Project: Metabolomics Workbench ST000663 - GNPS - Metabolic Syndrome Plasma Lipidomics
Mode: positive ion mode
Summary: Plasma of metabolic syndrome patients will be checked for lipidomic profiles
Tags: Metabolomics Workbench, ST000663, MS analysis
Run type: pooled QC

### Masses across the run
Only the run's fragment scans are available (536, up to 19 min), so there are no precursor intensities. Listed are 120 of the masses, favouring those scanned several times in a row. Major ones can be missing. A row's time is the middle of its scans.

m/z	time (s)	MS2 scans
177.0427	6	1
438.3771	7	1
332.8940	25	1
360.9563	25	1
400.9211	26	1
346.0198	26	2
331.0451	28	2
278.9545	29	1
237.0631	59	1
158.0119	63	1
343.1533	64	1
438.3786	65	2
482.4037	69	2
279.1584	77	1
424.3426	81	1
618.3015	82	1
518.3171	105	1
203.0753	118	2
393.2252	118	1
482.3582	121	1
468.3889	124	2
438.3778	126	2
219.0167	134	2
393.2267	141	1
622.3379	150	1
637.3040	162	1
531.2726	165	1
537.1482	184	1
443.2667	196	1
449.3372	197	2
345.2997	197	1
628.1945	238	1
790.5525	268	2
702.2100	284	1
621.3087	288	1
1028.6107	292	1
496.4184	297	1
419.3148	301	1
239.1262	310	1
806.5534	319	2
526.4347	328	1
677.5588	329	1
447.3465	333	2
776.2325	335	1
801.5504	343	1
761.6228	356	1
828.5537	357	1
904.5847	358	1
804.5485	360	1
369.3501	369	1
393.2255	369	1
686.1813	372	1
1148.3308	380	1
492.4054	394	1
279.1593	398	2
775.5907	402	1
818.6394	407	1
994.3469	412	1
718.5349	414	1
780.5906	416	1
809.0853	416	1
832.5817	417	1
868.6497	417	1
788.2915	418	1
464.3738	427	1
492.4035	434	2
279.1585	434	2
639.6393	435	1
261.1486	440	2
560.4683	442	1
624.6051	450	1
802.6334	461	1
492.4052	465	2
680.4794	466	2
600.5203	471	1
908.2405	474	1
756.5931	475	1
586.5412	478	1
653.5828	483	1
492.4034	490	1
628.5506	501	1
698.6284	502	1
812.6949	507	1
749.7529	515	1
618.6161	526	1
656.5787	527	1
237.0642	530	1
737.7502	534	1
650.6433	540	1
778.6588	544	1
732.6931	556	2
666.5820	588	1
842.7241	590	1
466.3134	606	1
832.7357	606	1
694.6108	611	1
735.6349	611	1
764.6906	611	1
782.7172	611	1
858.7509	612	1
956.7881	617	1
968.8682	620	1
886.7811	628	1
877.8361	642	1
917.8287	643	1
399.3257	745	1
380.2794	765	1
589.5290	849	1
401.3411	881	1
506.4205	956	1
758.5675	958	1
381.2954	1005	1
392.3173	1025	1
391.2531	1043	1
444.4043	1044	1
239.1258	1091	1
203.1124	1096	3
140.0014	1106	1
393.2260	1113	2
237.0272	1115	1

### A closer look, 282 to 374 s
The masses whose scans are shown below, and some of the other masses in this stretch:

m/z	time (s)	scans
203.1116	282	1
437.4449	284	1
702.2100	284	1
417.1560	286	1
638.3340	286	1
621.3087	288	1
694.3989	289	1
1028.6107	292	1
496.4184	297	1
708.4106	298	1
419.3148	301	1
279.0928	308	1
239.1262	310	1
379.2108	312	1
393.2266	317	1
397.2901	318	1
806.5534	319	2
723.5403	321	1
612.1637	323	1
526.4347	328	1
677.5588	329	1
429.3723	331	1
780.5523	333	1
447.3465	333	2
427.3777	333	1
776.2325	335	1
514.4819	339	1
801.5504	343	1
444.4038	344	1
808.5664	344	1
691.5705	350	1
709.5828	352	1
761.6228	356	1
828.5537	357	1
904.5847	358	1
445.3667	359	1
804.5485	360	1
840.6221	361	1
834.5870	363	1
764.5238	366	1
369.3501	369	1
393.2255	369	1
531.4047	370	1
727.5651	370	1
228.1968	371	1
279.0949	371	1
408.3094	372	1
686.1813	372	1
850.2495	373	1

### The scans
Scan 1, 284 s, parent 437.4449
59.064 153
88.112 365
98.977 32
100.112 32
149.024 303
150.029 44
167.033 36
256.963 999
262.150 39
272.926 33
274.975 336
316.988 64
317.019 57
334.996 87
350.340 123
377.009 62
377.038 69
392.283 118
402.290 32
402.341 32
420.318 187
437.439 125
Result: Tentative composition C28H57N2O+. A better scan would help confirm this. Much of the strong signal is not assigned to this ion.

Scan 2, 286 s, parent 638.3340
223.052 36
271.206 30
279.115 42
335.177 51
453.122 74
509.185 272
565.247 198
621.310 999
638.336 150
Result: Tentative composition C33H54NO7P2+. Estimated probability 0.59.
Possible structures for C33H50O7P2 [M+NH4]+ (probability): CC(C)(C)c1ccc(OP2OCC3(CO2)COP(=O)(Oc2ccc(C(C)(C)C)cc2C(C)(C)C)OC3)c(C(C)(C)C)c1, p=0.39; other, p=0.61
Peak assignments: 453.122 C21H27O7P2+; 509.185 C25H35O7P2+; 565.247 C29H43O7P2+ (C4H11N lost); 621.310 C33H51O7P2+ (NH3 lost); 638.336 precursor

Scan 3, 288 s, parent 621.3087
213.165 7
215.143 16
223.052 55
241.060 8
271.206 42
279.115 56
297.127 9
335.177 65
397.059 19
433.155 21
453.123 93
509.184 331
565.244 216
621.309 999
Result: C33H51O7P2+; most likely C33H50O7P2 as [M+H]+. No structure assigned. Estimated probability 0.94.
Peak assignments: 215.143 C15H19O+; 223.052 C11H12O3P+; 271.206 C19H27O+; 397.059 C17H19O7P2+; 433.155 C19H31O7P2+; 453.123 C21H27O7P2+; 509.184 C25H35O7P2+; 565.244 C29H43O7P2+ (C4H8 lost); 621.309 precursor

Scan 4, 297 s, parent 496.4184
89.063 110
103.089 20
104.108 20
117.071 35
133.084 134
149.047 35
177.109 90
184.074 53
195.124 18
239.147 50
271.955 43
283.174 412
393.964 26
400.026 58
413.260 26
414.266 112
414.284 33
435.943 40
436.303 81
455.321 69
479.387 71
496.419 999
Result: Tentative composition C26H58NO7+. This spectrum alone may not be enough to confirm it.

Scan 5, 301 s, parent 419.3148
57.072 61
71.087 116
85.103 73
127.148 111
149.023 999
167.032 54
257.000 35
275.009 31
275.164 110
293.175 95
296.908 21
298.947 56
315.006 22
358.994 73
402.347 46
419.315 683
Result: C26H43O4+; most likely C26H42O4 as [M+H]+. No structure assigned. A better scan would help confirm this. Estimated probability 0.72.
Possible structures for C26H42O4 [M+H]+ (probability): 2-(15-methylheptadecoxycarbonyl)benzoic acid, CCC(C)CCCCCCCCCCCCCCOC(=O)c1ccccc1C(=O)O, p=0.04; Diisononyl phthalate, CC(C)CCCCCCOC(=O)c1ccccc1C(=O)OCCCCCCC(C)C, p=0.04; bis(4,6-dimethylheptyl) benzene-1,2-dicarboxylate, CC(C)CC(C)CCCOC(=O)c1ccccc1C(=O)OCCCC(C)CC(C)C, p=0.03; other, p=0.89
Peak assignments: 127.148 C9H19+; 149.023 C8H5O3+; 275.164 C17H23O3+; 293.175 C17H25O4+; 419.315 precursor

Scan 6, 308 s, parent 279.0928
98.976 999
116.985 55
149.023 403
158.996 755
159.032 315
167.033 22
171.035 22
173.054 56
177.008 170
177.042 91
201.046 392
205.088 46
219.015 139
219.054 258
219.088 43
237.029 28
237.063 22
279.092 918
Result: The ion is C18H16OP+. Much of the strong signal is not assigned to this ion.

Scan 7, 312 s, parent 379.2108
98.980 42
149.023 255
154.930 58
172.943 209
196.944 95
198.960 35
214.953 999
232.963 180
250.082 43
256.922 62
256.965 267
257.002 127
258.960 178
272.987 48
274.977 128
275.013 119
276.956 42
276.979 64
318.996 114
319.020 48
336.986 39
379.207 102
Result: Tentative composition C21H31O6+. This ion alone may not settle the call. Much of the strong signal is not assigned to this ion.

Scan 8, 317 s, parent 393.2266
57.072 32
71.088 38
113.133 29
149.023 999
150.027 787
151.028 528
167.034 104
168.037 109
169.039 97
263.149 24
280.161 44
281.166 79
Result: Tentative composition C22H33O6+. This spectrum alone may not be enough to confirm it.

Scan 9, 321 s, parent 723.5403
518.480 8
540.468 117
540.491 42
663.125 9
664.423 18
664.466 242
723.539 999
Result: C39H77N2NaO6P+; most likely C39H77N2O6P as [M+Na]+. No structure assigned. Estimated probability 0.81.
Peak assignments: 664.466 C36H68NNaO6P+ (C3H9N lost); 723.539 precursor

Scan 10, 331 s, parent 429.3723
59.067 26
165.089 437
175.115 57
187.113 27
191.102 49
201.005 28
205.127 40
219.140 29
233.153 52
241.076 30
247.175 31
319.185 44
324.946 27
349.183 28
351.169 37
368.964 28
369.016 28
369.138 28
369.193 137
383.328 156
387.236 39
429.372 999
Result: Tentative composition C29H49O2+. A better scan would help confirm this.

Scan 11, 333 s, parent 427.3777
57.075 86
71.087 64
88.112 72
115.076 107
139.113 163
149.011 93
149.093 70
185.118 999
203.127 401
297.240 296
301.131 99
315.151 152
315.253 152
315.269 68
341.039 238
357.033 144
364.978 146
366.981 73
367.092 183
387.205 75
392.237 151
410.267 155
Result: C26H51O4+; most likely C26H50O4 as [M+H]+. No structure assigned.

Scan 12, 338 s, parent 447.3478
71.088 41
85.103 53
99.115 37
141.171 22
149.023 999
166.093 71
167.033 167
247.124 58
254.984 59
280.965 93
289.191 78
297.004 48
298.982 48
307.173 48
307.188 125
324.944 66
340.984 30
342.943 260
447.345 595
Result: C28H47O4+; most likely C28H46O4 as [M+H]+. No structure assigned. Estimated probability 0.88.
Peak assignments: 149.023 C8H5O3+; 167.033 C8H7O4+; 307.188 C18H27O4+; 447.345 precursor

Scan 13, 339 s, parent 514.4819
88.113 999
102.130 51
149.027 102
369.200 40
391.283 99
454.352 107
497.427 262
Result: Small ions: 88.113 C5H14N+. Tentative formulas, best first: C31H64NO4+, score 0.41.

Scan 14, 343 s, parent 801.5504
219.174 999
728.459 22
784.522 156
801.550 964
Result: [M+NH4]+ of C48H69N3O6; best candidate, uncertain: Irganox 3114, CC(C)(C)c1cc(Cn2c(=O)n(Cc3cc(C(C)(C)C)c(O)c(C(C)(C)C)c3)c(=O)n(Cc3cc(C(C)(C)C)c(O)c(C(C)(C)C)c3)c2=O)cc(C(C)(C)C)c1O. Estimated probability 0.65. Class: Benzene and substituted derivatives.
Possible structures for C48H69N3O6 [M+NH4]+ (probability): Irganox 3114, CC(C)(C)c1cc(Cn2c(=O)n(Cc3cc(C(C)(C)C)c(O)c(C(C)(C)C)c3)c(=O)n(Cc3cc(C(C)(C)C)c(O)c(C(C)(C)C)c3)c2=O)cc(C(C)(C)C)c1O, p=0.65; other, p=0.35
Peak assignments: 219.174 C15H23O+; 784.522 C48H70N3O6+ (NH3 lost); 801.550 precursor

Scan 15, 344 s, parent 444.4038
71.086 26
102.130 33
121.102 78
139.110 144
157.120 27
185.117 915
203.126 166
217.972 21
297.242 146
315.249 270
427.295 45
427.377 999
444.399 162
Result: Tentative composition C26H54NO4+. This ion alone may not settle the call. Estimated probability 0.85.
Peak assignments: 121.102 C9H13+; 185.117 C10H17O3+; 427.377 C26H51O4+ (NH3 lost)

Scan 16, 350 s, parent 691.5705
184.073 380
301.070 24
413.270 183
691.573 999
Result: Tentatively the lipid SM 33:0;O2 (C38H79N2O6P, [M+H]+). Estimated probability 0.68.
Peak assignments: 184.073 C5H15NO4P+; 691.573 precursor

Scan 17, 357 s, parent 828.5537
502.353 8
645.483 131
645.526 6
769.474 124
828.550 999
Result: Tentative composition C46H80NNaO8P+. A better scan would help confirm this. Estimated probability 0.71.
Peak assignments: 769.474 C43H71NaO8P+ (C3H9N lost); 828.550 precursor

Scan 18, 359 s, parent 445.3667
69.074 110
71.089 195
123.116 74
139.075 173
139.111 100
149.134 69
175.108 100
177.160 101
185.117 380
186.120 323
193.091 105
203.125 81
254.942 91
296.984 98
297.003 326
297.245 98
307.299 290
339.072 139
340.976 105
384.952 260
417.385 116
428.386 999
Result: Tentative composition C29H49O3+. A better scan would help confirm this.

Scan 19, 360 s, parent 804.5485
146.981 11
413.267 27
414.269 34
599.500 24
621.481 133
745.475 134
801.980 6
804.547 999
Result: C44H80NNaO8P+; most likely C44H80NO8P as [M+Na]+. No structure assigned. Estimated probability 0.72.
Peak assignments: 146.981 C2H5NaO4P+; 745.475 C41H71NaO8P+ (C3H9N lost); 804.547 precursor

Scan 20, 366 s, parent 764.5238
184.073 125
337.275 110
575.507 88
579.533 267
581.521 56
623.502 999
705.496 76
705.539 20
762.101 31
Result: Tentative composition C43H75NO8P+. A better scan would help confirm this. Estimated probability 0.89.
Peak assignments: 184.073 C5H15NO4P+; 579.533 C37H71O4+; 623.502 C41H67O4+

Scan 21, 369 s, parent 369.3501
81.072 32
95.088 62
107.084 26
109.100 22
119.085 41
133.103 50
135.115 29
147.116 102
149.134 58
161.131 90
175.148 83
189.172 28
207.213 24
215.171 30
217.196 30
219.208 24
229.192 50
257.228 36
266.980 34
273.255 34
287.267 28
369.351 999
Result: The ion is C27H45+.

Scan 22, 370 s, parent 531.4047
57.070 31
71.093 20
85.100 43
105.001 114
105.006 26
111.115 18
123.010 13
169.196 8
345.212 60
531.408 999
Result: Tentative composition C30H59O5S+. A better scan would help confirm this.

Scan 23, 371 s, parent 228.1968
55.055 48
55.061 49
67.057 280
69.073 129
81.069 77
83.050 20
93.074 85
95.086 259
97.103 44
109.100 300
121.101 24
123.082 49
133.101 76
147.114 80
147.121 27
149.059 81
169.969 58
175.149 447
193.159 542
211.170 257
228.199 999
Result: Mass differences fit NH3 to 211.170, H2O + NH3 to 193.159. Small ions: 95.086 C7H11+, 55.055 C4H7+.

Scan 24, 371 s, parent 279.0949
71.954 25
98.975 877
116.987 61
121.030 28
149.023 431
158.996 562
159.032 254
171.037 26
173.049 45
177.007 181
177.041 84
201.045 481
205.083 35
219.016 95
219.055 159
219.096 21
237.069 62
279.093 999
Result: The ion is C18H16OP+. Much of the strong signal is not assigned to this ion.

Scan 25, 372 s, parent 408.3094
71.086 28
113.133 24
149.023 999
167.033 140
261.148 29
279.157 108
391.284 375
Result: C24H42NO4+; most likely C24H38O4 as [M+NH4]+. No structure assigned. Estimated probability 0.87.
Peak assignments: 149.023 C8H5O3+; 167.033 C8H7O4+; 279.157 C16H23O4+; 391.284 C24H39O4+ (NH3 lost)

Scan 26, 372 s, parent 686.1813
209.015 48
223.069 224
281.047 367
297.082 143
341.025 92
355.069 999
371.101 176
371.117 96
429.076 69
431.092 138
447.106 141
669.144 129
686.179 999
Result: Reads as siloxane background ion. Estimated probability 0.95.

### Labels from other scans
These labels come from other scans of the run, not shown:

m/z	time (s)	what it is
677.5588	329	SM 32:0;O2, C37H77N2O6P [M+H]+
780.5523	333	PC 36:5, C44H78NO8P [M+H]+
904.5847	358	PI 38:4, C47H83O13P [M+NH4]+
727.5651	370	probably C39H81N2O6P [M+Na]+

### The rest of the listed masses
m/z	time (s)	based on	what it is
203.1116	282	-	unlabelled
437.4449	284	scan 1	tentatively C28H57N2O+ (the spectrum may be mixed)
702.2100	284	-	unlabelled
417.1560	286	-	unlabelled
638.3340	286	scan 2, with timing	probably [M+NH4]+ of the molecule that gives 621.3087 (C33H50O7P2)
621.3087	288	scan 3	probably C33H50O7P2 [M+H]+
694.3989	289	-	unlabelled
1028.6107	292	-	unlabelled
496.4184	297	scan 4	tentatively C26H58NO7+
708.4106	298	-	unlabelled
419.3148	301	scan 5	probably C26H42O4 [M+H]+
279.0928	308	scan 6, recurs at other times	probably C18H16OP+ (the spectrum may be mixed) (perhaps background, or a peak's tail)
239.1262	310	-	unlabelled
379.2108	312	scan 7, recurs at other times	tentatively C21H31O6+ (the spectrum may be mixed) (perhaps background, or a peak's tail)
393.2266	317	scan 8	tentatively C22H33O6+
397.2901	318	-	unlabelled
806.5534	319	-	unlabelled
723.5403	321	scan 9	probably C39H77N2O6P [M+Na]+
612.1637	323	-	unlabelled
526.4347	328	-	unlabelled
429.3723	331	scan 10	tentatively C29H49O2+
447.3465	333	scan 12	probably C28H46O4 [M+H]+
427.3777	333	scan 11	probably C26H50O4 [M+H]+
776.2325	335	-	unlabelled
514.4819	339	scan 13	unlabelled
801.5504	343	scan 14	tentatively Irganox 3114, C48H69N3O6 [M+NH4]+, usually a lab contaminant
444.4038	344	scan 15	tentatively C26H54NO4+
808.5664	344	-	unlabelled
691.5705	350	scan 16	tentatively SM 33:0;O2, C38H79N2O6P [M+H]+
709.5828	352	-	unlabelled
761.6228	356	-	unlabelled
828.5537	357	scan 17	tentatively C46H80NNaO8P+
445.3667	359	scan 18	tentatively C29H49O3+
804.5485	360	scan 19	probably C44H80NO8P [M+Na]+
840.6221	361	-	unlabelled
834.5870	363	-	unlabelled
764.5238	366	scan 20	tentatively C43H75NO8P+
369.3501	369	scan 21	probably C27H45+
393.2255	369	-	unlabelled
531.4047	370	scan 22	tentatively C30H59O5S+
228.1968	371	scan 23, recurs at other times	unlabelled (perhaps background, or a peak's tail)
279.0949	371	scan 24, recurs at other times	probably C18H16OP+ (the spectrum may be mixed) (perhaps background, or a peak's tail)
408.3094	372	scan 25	probably C24H38O4 [M+NH4]+
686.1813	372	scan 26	probably a siloxane background ion
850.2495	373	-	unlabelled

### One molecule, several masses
- At 288 s, 2 masses probably come from one molecule, C33H50O7P2: 621.3087 [M+H]+ and 638.3340 [M+NH4]+.